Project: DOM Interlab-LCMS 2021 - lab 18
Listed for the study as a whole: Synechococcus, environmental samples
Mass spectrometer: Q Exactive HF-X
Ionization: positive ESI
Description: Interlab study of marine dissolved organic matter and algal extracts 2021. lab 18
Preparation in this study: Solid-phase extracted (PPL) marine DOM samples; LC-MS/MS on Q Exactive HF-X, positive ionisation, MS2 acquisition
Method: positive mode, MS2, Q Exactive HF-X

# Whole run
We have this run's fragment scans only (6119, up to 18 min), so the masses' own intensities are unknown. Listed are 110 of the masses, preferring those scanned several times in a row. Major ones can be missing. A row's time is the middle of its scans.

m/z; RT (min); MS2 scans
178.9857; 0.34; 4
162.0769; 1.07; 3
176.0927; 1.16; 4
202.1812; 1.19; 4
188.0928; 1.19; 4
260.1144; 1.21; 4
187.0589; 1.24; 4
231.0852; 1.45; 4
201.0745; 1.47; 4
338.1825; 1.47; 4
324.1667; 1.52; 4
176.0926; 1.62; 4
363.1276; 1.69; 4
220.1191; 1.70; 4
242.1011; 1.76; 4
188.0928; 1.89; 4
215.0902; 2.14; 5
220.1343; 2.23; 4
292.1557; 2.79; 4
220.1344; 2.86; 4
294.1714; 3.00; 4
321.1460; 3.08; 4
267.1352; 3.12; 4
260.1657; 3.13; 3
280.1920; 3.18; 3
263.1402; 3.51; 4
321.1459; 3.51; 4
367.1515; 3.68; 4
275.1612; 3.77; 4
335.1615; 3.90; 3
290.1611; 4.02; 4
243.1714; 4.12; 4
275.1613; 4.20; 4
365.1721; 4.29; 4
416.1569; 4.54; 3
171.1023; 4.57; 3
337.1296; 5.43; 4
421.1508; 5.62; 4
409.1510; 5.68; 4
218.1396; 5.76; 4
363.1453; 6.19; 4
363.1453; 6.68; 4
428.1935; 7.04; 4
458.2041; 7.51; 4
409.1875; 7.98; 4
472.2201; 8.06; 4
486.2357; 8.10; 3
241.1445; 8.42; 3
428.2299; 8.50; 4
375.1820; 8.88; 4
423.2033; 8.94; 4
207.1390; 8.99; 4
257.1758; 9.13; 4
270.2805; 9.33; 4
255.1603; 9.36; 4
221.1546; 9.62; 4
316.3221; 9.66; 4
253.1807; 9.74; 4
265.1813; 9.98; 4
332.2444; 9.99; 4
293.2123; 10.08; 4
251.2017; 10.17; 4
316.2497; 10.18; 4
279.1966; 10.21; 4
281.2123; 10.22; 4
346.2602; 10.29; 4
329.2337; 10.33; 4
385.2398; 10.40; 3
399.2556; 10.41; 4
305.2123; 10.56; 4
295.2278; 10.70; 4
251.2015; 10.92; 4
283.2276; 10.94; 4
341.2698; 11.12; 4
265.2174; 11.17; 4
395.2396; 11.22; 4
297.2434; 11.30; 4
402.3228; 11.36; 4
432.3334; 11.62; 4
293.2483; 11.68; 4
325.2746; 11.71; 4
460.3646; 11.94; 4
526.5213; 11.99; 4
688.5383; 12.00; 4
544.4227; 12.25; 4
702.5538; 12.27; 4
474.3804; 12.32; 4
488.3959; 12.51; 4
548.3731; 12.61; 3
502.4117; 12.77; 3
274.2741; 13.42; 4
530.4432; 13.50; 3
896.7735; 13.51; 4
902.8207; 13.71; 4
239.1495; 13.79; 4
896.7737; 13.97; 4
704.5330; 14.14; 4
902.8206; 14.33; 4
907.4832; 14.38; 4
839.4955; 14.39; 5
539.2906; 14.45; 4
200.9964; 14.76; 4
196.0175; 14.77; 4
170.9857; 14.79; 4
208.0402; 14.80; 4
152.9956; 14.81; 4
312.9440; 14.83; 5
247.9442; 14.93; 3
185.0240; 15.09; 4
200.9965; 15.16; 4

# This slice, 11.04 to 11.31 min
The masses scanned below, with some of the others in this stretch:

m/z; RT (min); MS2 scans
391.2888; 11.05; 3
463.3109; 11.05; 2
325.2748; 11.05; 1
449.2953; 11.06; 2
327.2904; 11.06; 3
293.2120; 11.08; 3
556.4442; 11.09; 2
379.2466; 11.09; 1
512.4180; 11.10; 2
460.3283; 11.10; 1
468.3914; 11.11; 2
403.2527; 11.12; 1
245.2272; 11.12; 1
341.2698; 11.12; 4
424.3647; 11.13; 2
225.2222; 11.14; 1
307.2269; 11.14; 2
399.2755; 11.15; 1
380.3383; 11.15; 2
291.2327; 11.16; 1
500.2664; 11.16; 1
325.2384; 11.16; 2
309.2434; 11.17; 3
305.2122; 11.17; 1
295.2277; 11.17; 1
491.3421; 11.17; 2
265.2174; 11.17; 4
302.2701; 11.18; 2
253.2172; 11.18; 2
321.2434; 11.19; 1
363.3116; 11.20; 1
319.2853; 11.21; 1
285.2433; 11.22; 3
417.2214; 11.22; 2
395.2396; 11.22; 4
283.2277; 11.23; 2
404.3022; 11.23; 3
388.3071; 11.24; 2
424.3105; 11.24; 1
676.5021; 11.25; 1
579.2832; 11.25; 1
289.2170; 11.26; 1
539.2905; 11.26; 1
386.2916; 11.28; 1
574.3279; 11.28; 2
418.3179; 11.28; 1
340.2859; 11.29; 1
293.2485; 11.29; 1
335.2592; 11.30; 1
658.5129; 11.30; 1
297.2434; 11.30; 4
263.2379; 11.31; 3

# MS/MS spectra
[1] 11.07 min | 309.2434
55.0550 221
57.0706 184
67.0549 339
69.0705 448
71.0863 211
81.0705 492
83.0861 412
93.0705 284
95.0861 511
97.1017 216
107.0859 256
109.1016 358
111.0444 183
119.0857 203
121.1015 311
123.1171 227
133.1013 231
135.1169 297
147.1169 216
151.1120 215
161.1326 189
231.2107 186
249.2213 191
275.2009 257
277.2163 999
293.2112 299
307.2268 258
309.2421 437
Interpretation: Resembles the [M+H-H2O]+ spectrum of FA 18:1;O methyl ester (m/z 295.2632); the precursor differs by +O -H2. Ion formula C19H33O3+. Most simply CH2 oxidized to a carbonyl, position undetermined. The scaffold is a hypothesis.
Peak assignments:
  55.0550 C4H7+
  57.0706 C4H9+
  67.0549 C5H7+
  69.0705 C5H9+
  71.0863 C5H11+
  81.0705 C6H9+
  83.0861 C6H11+
  93.0705 C7H9+
  95.0861 C7H11+
  97.1017 C7H13+
  107.0859 C8H11+
  109.1016 C8H13+
  111.0444 C6H7O2+
  119.0857 C9H11+
  121.1015 C9H13+
  123.1171 C9H15+
  133.1013 C10H13+
  135.1169 C10H15+
  147.1169 C11H15+
  151.1120 C10H15O+
  161.1326 C12H17+
  277.2163 C18H29O2+ loss of CH4O
  309.2421 precursor

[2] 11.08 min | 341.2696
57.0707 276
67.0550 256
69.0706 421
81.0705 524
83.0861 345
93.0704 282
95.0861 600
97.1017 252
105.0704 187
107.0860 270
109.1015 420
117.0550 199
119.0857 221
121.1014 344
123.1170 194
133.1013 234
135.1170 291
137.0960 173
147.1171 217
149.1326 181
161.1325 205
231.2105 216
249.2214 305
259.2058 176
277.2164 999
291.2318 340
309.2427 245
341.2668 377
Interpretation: C20H37O4+; most likely C20H36O4 as [M+H]+. No structure assigned. Confidence 0.84. Likely class: Fatty Acyls.
Structure candidates for C20H36O4 [M+H]+, most likely first:
  dimethyl (E)-octadec-9-enedioate, COC(=O)CCCCCCCC=CCCCCCCCC(=O)OC 43%
  not listed 57%
Peak assignments:
  57.0707 C4H9+
  67.0550 C5H7+
  69.0706 C5H9+
  81.0705 C6H9+
  83.0861 C6H11+
  93.0704 C7H9+
  95.0861 C7H11+
  97.1017 C7H13+
  105.0704 C8H9+
  107.0860 C8H11+
  109.1015 C8H13+
  117.0550 C5H9O3+
  119.0857 C9H11+
  121.1014 C9H13+
  123.1170 C9H15+
  133.1013 C10H13+
  135.1170 C10H15+
  137.0960 C9H13O+
  147.1171 C11H15+
  149.1326 C11H17+
  161.1325 C12H17+
  231.2105 C17H27+
  249.2214 C17H29O+ loss of C3H8O3
  259.2058 C18H27O+
  277.2164 C18H29O2+
  291.2318 C19H31O2+
  309.2427 C19H33O3+ loss of CH4O
  341.2668 precursor

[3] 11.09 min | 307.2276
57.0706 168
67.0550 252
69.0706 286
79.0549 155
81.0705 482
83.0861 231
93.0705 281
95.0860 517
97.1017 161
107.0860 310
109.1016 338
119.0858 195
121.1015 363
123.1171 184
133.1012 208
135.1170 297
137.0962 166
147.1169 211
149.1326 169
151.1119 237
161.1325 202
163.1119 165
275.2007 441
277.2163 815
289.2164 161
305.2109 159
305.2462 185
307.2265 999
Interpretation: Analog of FA 18:3;O; mass difference +12.0000, +C. So [M+H]+ of C19H30O3. The link is tentative.
Peak assignments:
  57.0706 C4H9+
  67.0550 C5H7+
  69.0706 C5H9+
  79.0549 C6H7+
  81.0705 C6H9+
  83.0861 C6H11+
  93.0705 C7H9+
  95.0860 C7H11+
  97.1017 C7H13+
  107.0860 C8H11+
  109.1016 C8H13+
  119.0858 C9H11+
  121.1015 C9H13+
  123.1171 C9H15+
  133.1012 C10H13+
  135.1170 C10H15+
  137.0962 C9H13O+
  147.1169 C11H15+
  149.1326 C11H17+
  151.1119 C10H15O+
  161.1325 C12H17+
  163.1119 C11H15O+
  277.2163 C18H29O2+ loss of CH2O
  289.2164 C19H29O2+ loss of H2O
  307.2265 precursor

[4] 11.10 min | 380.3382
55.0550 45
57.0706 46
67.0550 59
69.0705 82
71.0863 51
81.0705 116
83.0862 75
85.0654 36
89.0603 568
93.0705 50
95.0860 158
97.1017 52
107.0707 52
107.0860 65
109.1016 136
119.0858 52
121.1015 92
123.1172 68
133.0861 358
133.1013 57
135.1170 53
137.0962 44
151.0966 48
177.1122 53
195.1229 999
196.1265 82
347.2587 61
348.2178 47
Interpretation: [M+NH4]+ of C20H42O5; a weak lead is 3,6,9,12-Tetraoxatetracosan-1-ol, CCCCCCCCCCCCOCCOCCOCCOCCO or something close to it. Confidence 0.54. Likely class: Organooxygen compounds.
Peak assignments:
  55.0550 C4H7+
  57.0706 C4H9+
  67.0550 C5H7+
  69.0705 C5H9+
  71.0863 C5H11+
  81.0705 C6H9+
  83.0862 C6H11+
  93.0705 C7H9+
  95.0860 C7H11+
  97.1017 C7H13+
  107.0707 C4H11O3+
  107.0860 C8H11+
  109.1016 C8H13+
  119.0858 C9H11+
  121.1015 C9H13+
  123.1172 C9H15+
  133.1013 C10H13+
  135.1170 C10H15+
  137.0962 C9H13O+
  151.0966 C6H15O4+
  195.1229 C8H19O5+

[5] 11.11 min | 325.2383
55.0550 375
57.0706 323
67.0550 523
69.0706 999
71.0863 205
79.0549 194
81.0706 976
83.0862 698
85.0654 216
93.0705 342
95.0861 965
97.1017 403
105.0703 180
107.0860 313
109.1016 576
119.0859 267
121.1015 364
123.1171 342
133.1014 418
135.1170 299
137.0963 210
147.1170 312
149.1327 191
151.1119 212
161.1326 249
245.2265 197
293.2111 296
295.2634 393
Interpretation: Ion formula C19H33O4+; adduct and structure open. Confidence 1.00.
Peak assignments:
  55.0550 C4H7+
  57.0706 C4H9+
  67.0550 C5H7+
  69.0706 C5H9+
  71.0863 C5H11+
  79.0549 C6H7+
  81.0706 C6H9+
  83.0862 C6H11+
  85.0654 C5H9O+
  93.0705 C7H9+
  95.0861 C7H11+
  97.1017 C7H13+
  105.0703 C8H9+
  107.0860 C8H11+
  109.1016 C8H13+
  119.0859 C9H11+
  121.1015 C9H13+
  123.1171 C9H15+
  133.1014 C10H13+
  135.1170 C10H15+
  137.0963 C9H13O+
  147.1170 C11H15+
  149.1327 C11H17+
  151.1119 C10H15O+
  161.1326 C12H17+
  245.2265 C18H29+ loss of CH4O4
  293.2111 C18H29O3+ loss of CH4O

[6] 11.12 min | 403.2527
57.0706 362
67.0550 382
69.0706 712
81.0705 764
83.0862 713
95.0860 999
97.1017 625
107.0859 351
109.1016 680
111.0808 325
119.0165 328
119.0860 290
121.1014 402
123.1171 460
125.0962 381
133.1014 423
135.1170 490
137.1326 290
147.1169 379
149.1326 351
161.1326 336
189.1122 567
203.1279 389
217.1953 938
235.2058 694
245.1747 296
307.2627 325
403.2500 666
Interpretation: Low-mass fragments fit 161.1326 C12H17+, 149.1326 C11H17+, 147.1169 C11H15+, 137.1326 C10H17+, 135.1170 C10H15+, 133.1014 C10H13+, 123.1171 C9H15+, 121.1014 C9H13+, 119.0860 C9H11+, 109.1016 C8H13+, 107.0859 C8H11+, 97.1017 C7H13+, 95.0860 C7H11+, 83.0862 C6H11+, 81.0705 C6H9+, 69.0706 C5H9+, 67.0550 C5H7+, 57.0706 C4H9+. Tentative formulas, best first: C21H39O5S+, score 0.32.

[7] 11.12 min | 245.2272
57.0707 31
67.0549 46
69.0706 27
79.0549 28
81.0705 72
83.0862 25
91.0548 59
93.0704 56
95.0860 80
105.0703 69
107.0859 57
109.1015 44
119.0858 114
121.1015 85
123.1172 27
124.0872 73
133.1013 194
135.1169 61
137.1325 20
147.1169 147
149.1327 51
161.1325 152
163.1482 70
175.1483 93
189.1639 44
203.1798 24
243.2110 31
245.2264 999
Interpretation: Ion formula C18H29+; adduct and structure open. Confidence 1.00.
Peak assignments:
  57.0707 C4H9+
  67.0549 C5H7+
  69.0706 C5H9+
  79.0549 C6H7+
  81.0705 C6H9+
  83.0862 C6H11+
  91.0548 C7H7+
  93.0704 C7H9+
  95.0860 C7H11+
  105.0703 C8H9+
  107.0859 C8H11+
  109.1015 C8H13+
  119.0858 C9H11+
  121.1015 C9H13+
  123.1172 C9H15+
  133.1013 C10H13+
  135.1169 C10H15+
  137.1325 C10H17+
  147.1169 C11H15+ loss of C7H14
  149.1327 C11H17+ loss of C7H12
  161.1325 C12H17+ loss of C6H12
  163.1482 C12H19+ loss of C6H10
  175.1483 C13H19+ loss of C5H10
  189.1639 C14H21+ loss of C4H8
  203.1798 C15H23+ loss of C3H6
  245.2264 precursor

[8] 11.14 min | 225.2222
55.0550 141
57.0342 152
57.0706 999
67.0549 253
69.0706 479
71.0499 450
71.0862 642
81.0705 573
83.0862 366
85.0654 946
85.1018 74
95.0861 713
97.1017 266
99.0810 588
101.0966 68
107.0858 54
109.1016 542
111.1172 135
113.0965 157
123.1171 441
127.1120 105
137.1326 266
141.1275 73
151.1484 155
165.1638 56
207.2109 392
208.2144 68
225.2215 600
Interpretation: Ion formula C15H29O+; adduct and structure open. Confidence 1.00.
Peak assignments:
  55.0550 C4H7+
  57.0342 C3H5O+
  57.0706 C4H9+
  67.0549 C5H7+
  69.0706 C5H9+
  71.0499 C4H7O+
  71.0862 C5H11+
  81.0705 C6H9+
  83.0862 C6H11+
  85.0654 C5H9O+
  85.1018 C6H13+
  95.0861 C7H11+
  97.1017 C7H13+
  99.0810 C6H11O+
  101.0966 C6H13O+
  107.0858 C8H11+
  109.1016 C8H13+
  111.1172 C8H15+
  113.0965 C7H13O+
  123.1171 C9H15+
  127.1120 C8H15O+ loss of C7H14
  137.1326 C10H17+ loss of C5H12O
  141.1275 C9H17O+ loss of C6H12
  151.1484 C11H19+ loss of C4H10O
  165.1638 C12H21+ loss of C3H8O
  207.2109 C15H27+ loss of H2O
  225.2215 precursor

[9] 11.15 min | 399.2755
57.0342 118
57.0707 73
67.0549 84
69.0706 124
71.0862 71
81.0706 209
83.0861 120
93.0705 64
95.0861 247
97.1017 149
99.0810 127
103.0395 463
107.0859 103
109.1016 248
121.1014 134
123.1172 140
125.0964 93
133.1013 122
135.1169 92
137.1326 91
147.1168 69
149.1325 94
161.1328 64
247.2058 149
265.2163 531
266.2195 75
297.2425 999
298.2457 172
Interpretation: C22H39O6+; most likely C22H38O6 as [M+H]+. No structure assigned. Confidence 0.82.
Peak assignments:
  57.0342 C3H5O+
  57.0707 C4H9+
  67.0549 C5H7+
  69.0706 C5H9+
  71.0862 C5H11+
  81.0706 C6H9+
  83.0861 C6H11+
  93.0705 C7H9+
  95.0861 C7H11+
  97.1017 C7H13+
  99.0810 C6H11O+
  103.0395 C4H7O3+
  107.0859 C8H11+
  109.1016 C8H13+
  121.1014 C9H13+
  123.1172 C9H15+
  125.0964 C8H13O+
  133.1013 C10H13+
  135.1169 C10H15+
  137.1326 C10H17+
  147.1168 C11H15+
  149.1325 C11H17+
  161.1328 C12H17+
  247.2058 C17H27O+
  265.2163 C17H29O2+
  297.2425 C18H33O3+

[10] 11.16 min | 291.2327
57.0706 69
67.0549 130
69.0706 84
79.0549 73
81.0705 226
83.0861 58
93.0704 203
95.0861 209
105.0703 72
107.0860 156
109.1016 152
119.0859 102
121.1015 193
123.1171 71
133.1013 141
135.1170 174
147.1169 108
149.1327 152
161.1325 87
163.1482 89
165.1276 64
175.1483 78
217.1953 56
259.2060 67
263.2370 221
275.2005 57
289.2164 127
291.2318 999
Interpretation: Ion formula C19H31O2+; adduct and structure open. Confidence 1.00.
Peak assignments:
  57.0706 C4H9+
  67.0549 C5H7+
  69.0706 C5H9+
  79.0549 C6H7+
  81.0705 C6H9+
  83.0861 C6H11+
  93.0704 C7H9+
  95.0861 C7H11+
  105.0703 C8H9+
  107.0860 C8H11+
  109.1016 C8H13+
  119.0859 C9H11+
  121.1015 C9H13+
  123.1171 C9H15+
  133.1013 C10H13+
  135.1170 C10H15+
  147.1169 C11H15+
  149.1327 C11H17+
  161.1325 C12H17+
  163.1482 C12H19+
  165.1276 C11H17O+
  175.1483 C13H19+
  217.1953 C16H25+ loss of C3H6O2
  259.2060 C18H27O+ loss of CH4O
  263.2370 C18H31O+ loss of CO
  275.2005 C18H27O2+ loss of CH4
  291.2318 precursor

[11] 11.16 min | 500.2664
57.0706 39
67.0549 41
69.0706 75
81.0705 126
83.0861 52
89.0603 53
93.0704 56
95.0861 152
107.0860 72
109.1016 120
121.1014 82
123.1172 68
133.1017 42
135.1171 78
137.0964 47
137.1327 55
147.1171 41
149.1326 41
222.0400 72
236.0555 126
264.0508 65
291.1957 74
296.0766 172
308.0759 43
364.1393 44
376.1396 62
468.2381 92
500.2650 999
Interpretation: C28H38NO7+; most likely C28H37NO7 as [M+H]+. No structure assigned. Confidence 0.92.
Peak assignments:
  57.0706 C4H9+
  67.0549 C5H7+
  69.0706 C5H9+
  81.0705 C6H9+
  83.0861 C6H11+
  93.0704 C7H9+
  95.0861 C7H11+
  107.0860 C8H11+
  109.1016 C8H13+
  121.1014 C9H13+
  123.1172 C9H15+
  133.1017 C10H13+
  135.1171 C10H15+
  137.0964 C9H13O+
  137.1327 C10H17+
  147.1171 C11H15+
  149.1326 C11H17+
  222.0400 C10H8NO5+
  236.0555 C11H10NO5+
  264.0508 C12H10NO6+
  291.1957 C18H27O3+
  296.0766 C13H14NO7+
  308.0759 C14H14NO7+
  364.1393 C18H22NO7+
  376.1396 C19H22NO7+
  468.2381 C27H34NO6+ loss of CH4O
  500.2650 precursor

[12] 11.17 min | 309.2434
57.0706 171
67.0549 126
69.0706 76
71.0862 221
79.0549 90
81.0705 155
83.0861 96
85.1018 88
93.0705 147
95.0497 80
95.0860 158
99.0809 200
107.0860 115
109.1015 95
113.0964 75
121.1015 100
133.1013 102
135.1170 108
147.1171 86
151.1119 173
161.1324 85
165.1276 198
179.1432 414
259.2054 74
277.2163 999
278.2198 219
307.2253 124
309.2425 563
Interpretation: Ion formula C19H33O3+; adduct and structure open. Confidence 1.00. Likely class: Fatty Acyls.
Peak assignments:
  57.0706 C4H9+
  67.0549 C5H7+
  69.0706 C5H9+
  71.0862 C5H11+
  79.0549 C6H7+
  81.0705 C6H9+
  83.0861 C6H11+
  85.1018 C6H13+
  93.0705 C7H9+
  95.0497 C6H7O+
  95.0860 C7H11+
  99.0809 C6H11O+
  107.0860 C8H11+
  109.1015 C8H13+
  113.0964 C7H13O+
  121.1015 C9H13+
  133.1013 C10H13+
  135.1170 C10H15+
  147.1171 C11H15+
  151.1119 C10H15O+
  161.1324 C12H17+
  165.1276 C11H17O+
  179.1432 C12H19O+
  259.2054 C18H27O+
  277.2163 C18H29O2+ loss of CH4O
  309.2425 precursor

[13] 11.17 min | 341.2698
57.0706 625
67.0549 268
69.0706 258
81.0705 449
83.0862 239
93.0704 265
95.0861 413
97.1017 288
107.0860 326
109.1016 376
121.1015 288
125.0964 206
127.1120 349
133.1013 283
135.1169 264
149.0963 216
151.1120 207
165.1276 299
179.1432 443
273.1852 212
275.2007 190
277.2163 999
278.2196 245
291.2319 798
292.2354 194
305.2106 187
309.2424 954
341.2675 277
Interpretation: C20H37O4+; most likely C20H36O4 as [M+H]+. No structure assigned. Confidence 0.92.
Peak assignments:
  57.0706 C4H9+
  67.0549 C5H7+
  69.0706 C5H9+
  81.0705 C6H9+
  83.0862 C6H11+
  93.0704 C7H9+
  95.0861 C7H11+
  97.1017 C7H13+
  107.0860 C8H11+
  109.1016 C8H13+
  121.1015 C9H13+
  125.0964 C8H13O+
  127.1120 C8H15O+
  133.1013 C10H13+
  135.1169 C10H15+
  149.0963 C10H13O+
  151.1120 C10H15O+
  165.1276 C11H17O+
  179.1432 C12H19O+
  275.2007 C18H27O2+
  277.2163 C18H29O2+
  291.2319 C19H31O2+
  309.2424 C19H33O3+ loss of CH4O
  341.2675 precursor

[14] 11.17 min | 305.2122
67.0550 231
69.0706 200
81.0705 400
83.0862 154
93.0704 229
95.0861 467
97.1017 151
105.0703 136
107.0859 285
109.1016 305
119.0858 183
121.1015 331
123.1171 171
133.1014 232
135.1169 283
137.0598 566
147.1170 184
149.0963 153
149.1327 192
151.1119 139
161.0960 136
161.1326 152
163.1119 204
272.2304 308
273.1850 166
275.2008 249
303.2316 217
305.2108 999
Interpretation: Ion formula C19H29O3+; adduct and structure open. Confidence 0.99.
Peak assignments:
  67.0550 C5H7+
  69.0706 C5H9+
  81.0705 C6H9+
  83.0862 C6H11+
  93.0704 C7H9+
  95.0861 C7H11+
  97.1017 C7H13+
  105.0703 C8H9+
  107.0859 C8H11+
  109.1016 C8H13+
  119.0858 C9H11+
  121.1015 C9H13+
  123.1171 C9H15+
  133.1014 C10H13+
  135.1169 C10H15+
  137.0598 C8H9O2+
  147.1170 C11H15+
  149.0963 C10H13O+
  149.1327 C11H17+
  151.1119 C10H15O+
  161.0960 C11H13O+
  161.1326 C12H17+
  163.1119 C11H15O+
  273.1850 C18H25O2+ loss of CH4O
  275.2008 C18H27O2+ loss of CH2O
  305.2108 precursor

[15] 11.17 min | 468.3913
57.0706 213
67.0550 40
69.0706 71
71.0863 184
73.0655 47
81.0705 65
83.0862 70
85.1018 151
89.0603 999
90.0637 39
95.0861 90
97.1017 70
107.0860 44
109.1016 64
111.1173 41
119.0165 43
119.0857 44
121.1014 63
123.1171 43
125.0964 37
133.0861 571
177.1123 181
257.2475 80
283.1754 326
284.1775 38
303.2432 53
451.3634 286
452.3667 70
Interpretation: C24H54NO7+; most likely C24H50O7 as [M+NH4]+. No structure assigned. Confidence 0.76. Likely class: Organooxygen compounds.
Structure candidates for C24H50O7 [M+NH4]+, most likely first:
  Hexaethylene glycol monododecyl ether, CCCCCCCCCCCCOCCOCCOCCOCCOCCOCCO 38%
  CCCCCCCCCCC(C)OCCOCCOCCOCCOCCOCCO (in silico) 5%
  not listed 57%
Peak assignments:
  57.0706 C4H9+
  67.0550 C5H7+
  69.0706 C5H9+
  71.0863 C5H11+
  73.0655 C4H9O+
  81.0705 C6H9+
  83.0862 C6H11+
  85.1018 C6H13+
  95.0861 C7H11+
  97.1017 C7H13+
  107.0860 C8H11+
  109.1016 C8H13+
  111.1173 C8H15+
  119.0857 C9H11+
  121.1014 C9H13+
  123.1171 C9H15+
  257.2475 C16H33O2+
  283.1754 C12H27O7+
  451.3634 C24H51O7+ loss of NH3

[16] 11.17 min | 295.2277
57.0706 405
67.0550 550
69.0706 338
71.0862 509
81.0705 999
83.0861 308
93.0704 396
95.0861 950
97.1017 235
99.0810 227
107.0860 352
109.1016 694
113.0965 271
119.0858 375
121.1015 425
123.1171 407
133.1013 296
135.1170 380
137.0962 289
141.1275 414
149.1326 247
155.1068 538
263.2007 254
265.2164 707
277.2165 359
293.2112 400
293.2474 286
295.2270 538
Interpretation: Ion formula C18H31O3+; adduct and structure open. Confidence 1.00.
Peak assignments:
  57.0706 C4H9+
  67.0550 C5H7+
  69.0706 C5H9+
  71.0862 C5H11+
  81.0705 C6H9+
  83.0861 C6H11+
  93.0704 C7H9+
  95.0861 C7H11+
  97.1017 C7H13+
  99.0810 C6H11O+
  107.0860 C8H11+
  109.1016 C8H13+
  113.0965 C7H13O+
  119.0858 C9H11+
  121.1015 C9H13+
  123.1171 C9H15+
  133.1013 C10H13+
  135.1170 C10H15+
  137.0962 C9H13O+
  141.1275 C9H17O+
  149.1326 C11H17+
  155.1068 C9H15O2+
  263.2007 C17H27O2+ loss of CH4O
  265.2164 C17H29O2+ loss of CH2O
  277.2165 C18H29O2+ loss of H2O
  295.2270 precursor

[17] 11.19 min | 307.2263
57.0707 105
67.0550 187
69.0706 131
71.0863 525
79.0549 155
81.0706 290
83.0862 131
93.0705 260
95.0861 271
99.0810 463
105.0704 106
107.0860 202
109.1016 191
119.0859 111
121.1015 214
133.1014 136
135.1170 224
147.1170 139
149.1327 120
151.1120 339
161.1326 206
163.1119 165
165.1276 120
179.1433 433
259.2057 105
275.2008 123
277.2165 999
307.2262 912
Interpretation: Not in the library, but it fragments like FA 18:3;O offset by +12.0000 = +C. Likely C19H30O3, observed as [M+H]+. The scaffold is a hypothesis.
Peak assignments:
  67.0550 C5H7+
  69.0706 C5H9+
  71.0863 C5H11+
  79.0549 C6H7+
  81.0706 C6H9+
  83.0862 C6H11+
  93.0705 C7H9+
  95.0861 C7H11+
  99.0810 C6H11O+
  105.0704 C8H9+
  107.0860 C8H11+
  109.1016 C8H13+
  119.0859 C9H11+
  121.1015 C9H13+
  133.1014 C10H13+
  135.1170 C10H15+
  147.1170 C11H15+
  149.1327 C11H17+
  151.1120 C10H15O+
  161.1326 C12H17+
  163.1119 C11H15O+
  179.1433 C12H19O+
  277.2165 C18H29O2+ loss of CH2O
  307.2262 precursor

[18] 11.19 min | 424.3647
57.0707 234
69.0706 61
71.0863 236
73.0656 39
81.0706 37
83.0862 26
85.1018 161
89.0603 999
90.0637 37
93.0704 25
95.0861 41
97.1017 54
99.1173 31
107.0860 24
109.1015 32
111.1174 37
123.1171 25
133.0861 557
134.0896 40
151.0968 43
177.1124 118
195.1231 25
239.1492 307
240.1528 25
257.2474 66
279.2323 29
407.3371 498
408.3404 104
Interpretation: [M+NH4]+ of C22H46O6; probably Laureth-5, CCCCCCCCCCCCOCCOCCOCCOCCOCCO or a near isomer. Confidence 0.79. Likely class: Organooxygen compounds.
Peak assignments:
  57.0707 C4H9+
  69.0706 C5H9+
  71.0863 C5H11+
  85.1018 C6H13+
  95.0861 C7H11+
  97.1017 C7H13+
  151.0968 C6H15O4+
  239.1492 C10H23O6+
  407.3371 C22H47O6+ loss of NH3

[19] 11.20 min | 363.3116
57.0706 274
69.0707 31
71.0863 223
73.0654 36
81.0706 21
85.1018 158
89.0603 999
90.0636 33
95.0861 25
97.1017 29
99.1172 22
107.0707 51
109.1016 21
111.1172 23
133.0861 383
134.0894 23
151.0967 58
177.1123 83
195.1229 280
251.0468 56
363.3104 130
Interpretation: Elutes with scan 4, and together they fit one molecule, C20H42O5, as [M+NH4]+ there and [M+H]+ here. C20H42O5, seen as [M+H]+. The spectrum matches 3,6,9,12-Tetraoxatetracosan-1-ol, C(COCCOCCOCCO)OCCCCCCCCCCCC (MSI level 2). Chain, branch and double-bond positions are not determined.
Peak assignments:
  57.0706 C4H9+
  69.0707 C5H9+
  71.0863 C5H11+
  73.0654 C4H9O+
  85.1018 C6H13+
  97.1017 C7H13+
  99.1172 C7H15+
  107.0707 C4H11O3+
  111.1172 C8H15+
  151.0967 C6H15O4+
  195.1229 C8H19O5+
  363.3104 precursor

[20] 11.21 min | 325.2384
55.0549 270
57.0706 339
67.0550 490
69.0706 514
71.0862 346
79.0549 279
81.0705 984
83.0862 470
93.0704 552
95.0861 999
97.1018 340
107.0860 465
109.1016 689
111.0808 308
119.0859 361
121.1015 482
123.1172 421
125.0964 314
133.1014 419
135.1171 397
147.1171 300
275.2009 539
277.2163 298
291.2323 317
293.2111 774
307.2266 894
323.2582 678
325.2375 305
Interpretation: Ion formula C19H33O4+; adduct and structure open. Confidence 1.00.
Peak assignments:
  55.0549 C4H7+
  57.0706 C4H9+
  67.0550 C5H7+
  69.0706 C5H9+
  71.0862 C5H11+
  79.0549 C6H7+
  81.0705 C6H9+
  83.0862 C6H11+
  93.0704 C7H9+
  95.0861 C7H11+
  97.1018 C7H13+
  107.0860 C8H11+
  109.1016 C8H13+
  111.0808 C7H11O+
  119.0859 C9H11+
  121.1015 C9H13+
  123.1172 C9H15+
  125.0964 C8H13O+
  133.1014 C10H13+
  135.1171 C10H15+
  147.1171 C11H15+
  275.2009 C18H27O2+
  277.2163 C18H29O2+ loss of CH4O2
  293.2111 C18H29O3+ loss of CH4O
  307.2266 C19H31O3+ loss of H2O
  325.2375 precursor

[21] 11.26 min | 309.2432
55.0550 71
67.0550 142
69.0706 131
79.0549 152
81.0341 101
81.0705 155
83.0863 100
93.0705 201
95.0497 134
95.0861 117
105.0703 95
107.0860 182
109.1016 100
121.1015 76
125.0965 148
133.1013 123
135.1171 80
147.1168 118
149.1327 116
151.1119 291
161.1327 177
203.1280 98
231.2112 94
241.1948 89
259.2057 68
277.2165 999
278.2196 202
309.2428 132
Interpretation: Ion formula C19H33O3+; adduct and structure open. Confidence 1.00. Likely class: Fatty Acyls.
Peak assignments:
  55.0550 C4H7+
  67.0550 C5H7+
  69.0706 C5H9+
  79.0549 C6H7+
  81.0341 C5H5O+
  81.0705 C6H9+
  83.0863 C6H11+
  93.0705 C7H9+
  95.0497 C6H7O+
  95.0861 C7H11+
  105.0703 C8H9+
  107.0860 C8H11+
  109.1016 C8H13+
  121.1015 C9H13+
  125.0965 C8H13O+
  133.1013 C10H13+
  135.1171 C10H15+
  147.1168 C11H15+
  149.1327 C11H17+
  151.1119 C10H15O+
  161.1327 C12H17+
  231.2112 C17H27+ loss of C2H6O3
  241.1948 C18H25+
  259.2057 C18H27O+
  277.2165 C18H29O2+ loss of CH4O
  309.2428 precursor

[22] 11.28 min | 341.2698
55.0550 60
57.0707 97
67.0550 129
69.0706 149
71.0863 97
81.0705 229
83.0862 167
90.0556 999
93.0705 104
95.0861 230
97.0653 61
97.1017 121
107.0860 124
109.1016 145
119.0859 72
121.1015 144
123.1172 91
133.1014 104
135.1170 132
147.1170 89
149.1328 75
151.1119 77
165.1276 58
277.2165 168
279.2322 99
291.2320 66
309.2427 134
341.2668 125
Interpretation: C20H37O4+; most likely C20H36O4 as [M+H]+. No structure assigned. Confidence 0.89.
Peak assignments:
  55.0550 C4H7+
  57.0707 C4H9+
  67.0550 C5H7+
  69.0706 C5H9+
  71.0863 C5H11+
  81.0705 C6H9+
  83.0862 C6H11+
  93.0705 C7H9+
  95.0861 C7H11+
  97.0653 C6H9O+
  97.1017 C7H13+
  107.0860 C8H11+
  109.1016 C8H13+
  119.0859 C9H11+
  121.1015 C9H13+
  123.1172 C9H15+
  133.1014 C10H13+
  135.1170 C10H15+
  147.1170 C11H15+
  149.1328 C11H17+
  151.1119 C10H15O+
  165.1276 C11H17O+
  277.2165 C18H29O2+
  279.2322 C18H31O2+ loss of C2H6O2
  291.2320 C19H31O2+
  309.2427 C19H33O3+ loss of CH4O
  341.2668 precursor

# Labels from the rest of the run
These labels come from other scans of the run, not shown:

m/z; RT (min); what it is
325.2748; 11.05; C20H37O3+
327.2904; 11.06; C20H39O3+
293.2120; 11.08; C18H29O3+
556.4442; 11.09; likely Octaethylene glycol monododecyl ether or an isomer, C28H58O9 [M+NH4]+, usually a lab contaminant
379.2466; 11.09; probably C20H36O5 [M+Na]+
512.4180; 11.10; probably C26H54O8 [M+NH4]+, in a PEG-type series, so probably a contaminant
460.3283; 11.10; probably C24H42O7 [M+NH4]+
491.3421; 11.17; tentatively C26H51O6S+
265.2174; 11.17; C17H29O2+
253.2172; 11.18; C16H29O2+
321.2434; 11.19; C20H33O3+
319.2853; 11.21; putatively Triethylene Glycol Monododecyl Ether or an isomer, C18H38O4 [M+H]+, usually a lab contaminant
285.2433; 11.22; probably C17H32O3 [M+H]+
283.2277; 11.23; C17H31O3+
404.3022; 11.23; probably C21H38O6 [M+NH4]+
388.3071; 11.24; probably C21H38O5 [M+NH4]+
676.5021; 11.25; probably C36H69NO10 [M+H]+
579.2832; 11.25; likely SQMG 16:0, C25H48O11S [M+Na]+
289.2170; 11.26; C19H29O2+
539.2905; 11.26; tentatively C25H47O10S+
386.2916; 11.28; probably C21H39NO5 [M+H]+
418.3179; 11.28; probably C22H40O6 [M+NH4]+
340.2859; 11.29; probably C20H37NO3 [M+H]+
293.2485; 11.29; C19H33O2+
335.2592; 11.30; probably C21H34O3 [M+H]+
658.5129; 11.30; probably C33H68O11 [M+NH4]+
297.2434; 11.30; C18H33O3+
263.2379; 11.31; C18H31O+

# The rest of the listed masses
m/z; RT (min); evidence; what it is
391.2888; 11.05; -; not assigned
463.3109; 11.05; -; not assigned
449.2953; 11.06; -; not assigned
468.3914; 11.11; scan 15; probably C24H50O7 [M+NH4]+, in a PEG-type series, so probably a contaminant
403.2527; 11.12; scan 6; not assigned
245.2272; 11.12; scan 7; C18H29+
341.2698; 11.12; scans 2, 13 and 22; probably C20H36O4 [M+H]+
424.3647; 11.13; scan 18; likely Laureth-5 or an isomer, C22H46O6 [M+NH4]+, usually a lab contaminant
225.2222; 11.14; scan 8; C15H29O+
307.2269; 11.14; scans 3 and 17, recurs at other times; probably C19H30O3 [M+H]+ (perhaps background, or a peak's tail)
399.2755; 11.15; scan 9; probably C22H38O6 [M+H]+
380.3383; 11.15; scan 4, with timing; probably [M+NH4]+ of the molecule that gives 363.3116 (putatively 3,6,9,12-Tetraoxatetracosan-1-ol or an isomer), usually a lab contaminant
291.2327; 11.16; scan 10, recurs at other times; C19H31O2+ (perhaps background, or a peak's tail)
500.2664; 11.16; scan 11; probably C28H37NO7 [M+H]+
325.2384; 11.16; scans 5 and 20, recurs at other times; C19H33O4+ (perhaps background, or a peak's tail)
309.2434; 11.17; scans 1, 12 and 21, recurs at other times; C19H33O3+ (perhaps background, or a peak's tail)
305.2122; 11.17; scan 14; C19H29O3+
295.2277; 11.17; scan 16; C18H31O3+
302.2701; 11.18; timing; probably [M+NH4]+ of the molecule that gives 285.2433 (C17H32O3)
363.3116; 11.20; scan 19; putatively 3,6,9,12-Tetraoxatetracosan-1-ol or an isomer, C20H42O5 [M+H]+, usually a lab contaminant
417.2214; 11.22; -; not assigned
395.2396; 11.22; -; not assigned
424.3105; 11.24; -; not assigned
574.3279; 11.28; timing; probably [M+NH4]+ of the molecule that gives 579.2832 (likely SQMG 16:0)

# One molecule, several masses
- At 11.20 min, 2 masses probably come from one molecule, putatively 3,6,9,12-Tetraoxatetracosan-1-ol or an isomer (C20H42O5), usually a lab contaminant: 363.3116 [M+H]+ and 380.3383 [M+NH4]+.
- At 11.22 min, 2 masses probably come from one molecule, C17H32O3: 285.2433 [M+H]+ and 302.2701 [M+NH4]+.
- At 11.25 min, 2 masses probably come from one molecule, likely SQMG 16:0 (C25H48O11S): 579.2832 [M+Na]+ and 574.3279 [M+NH4]+.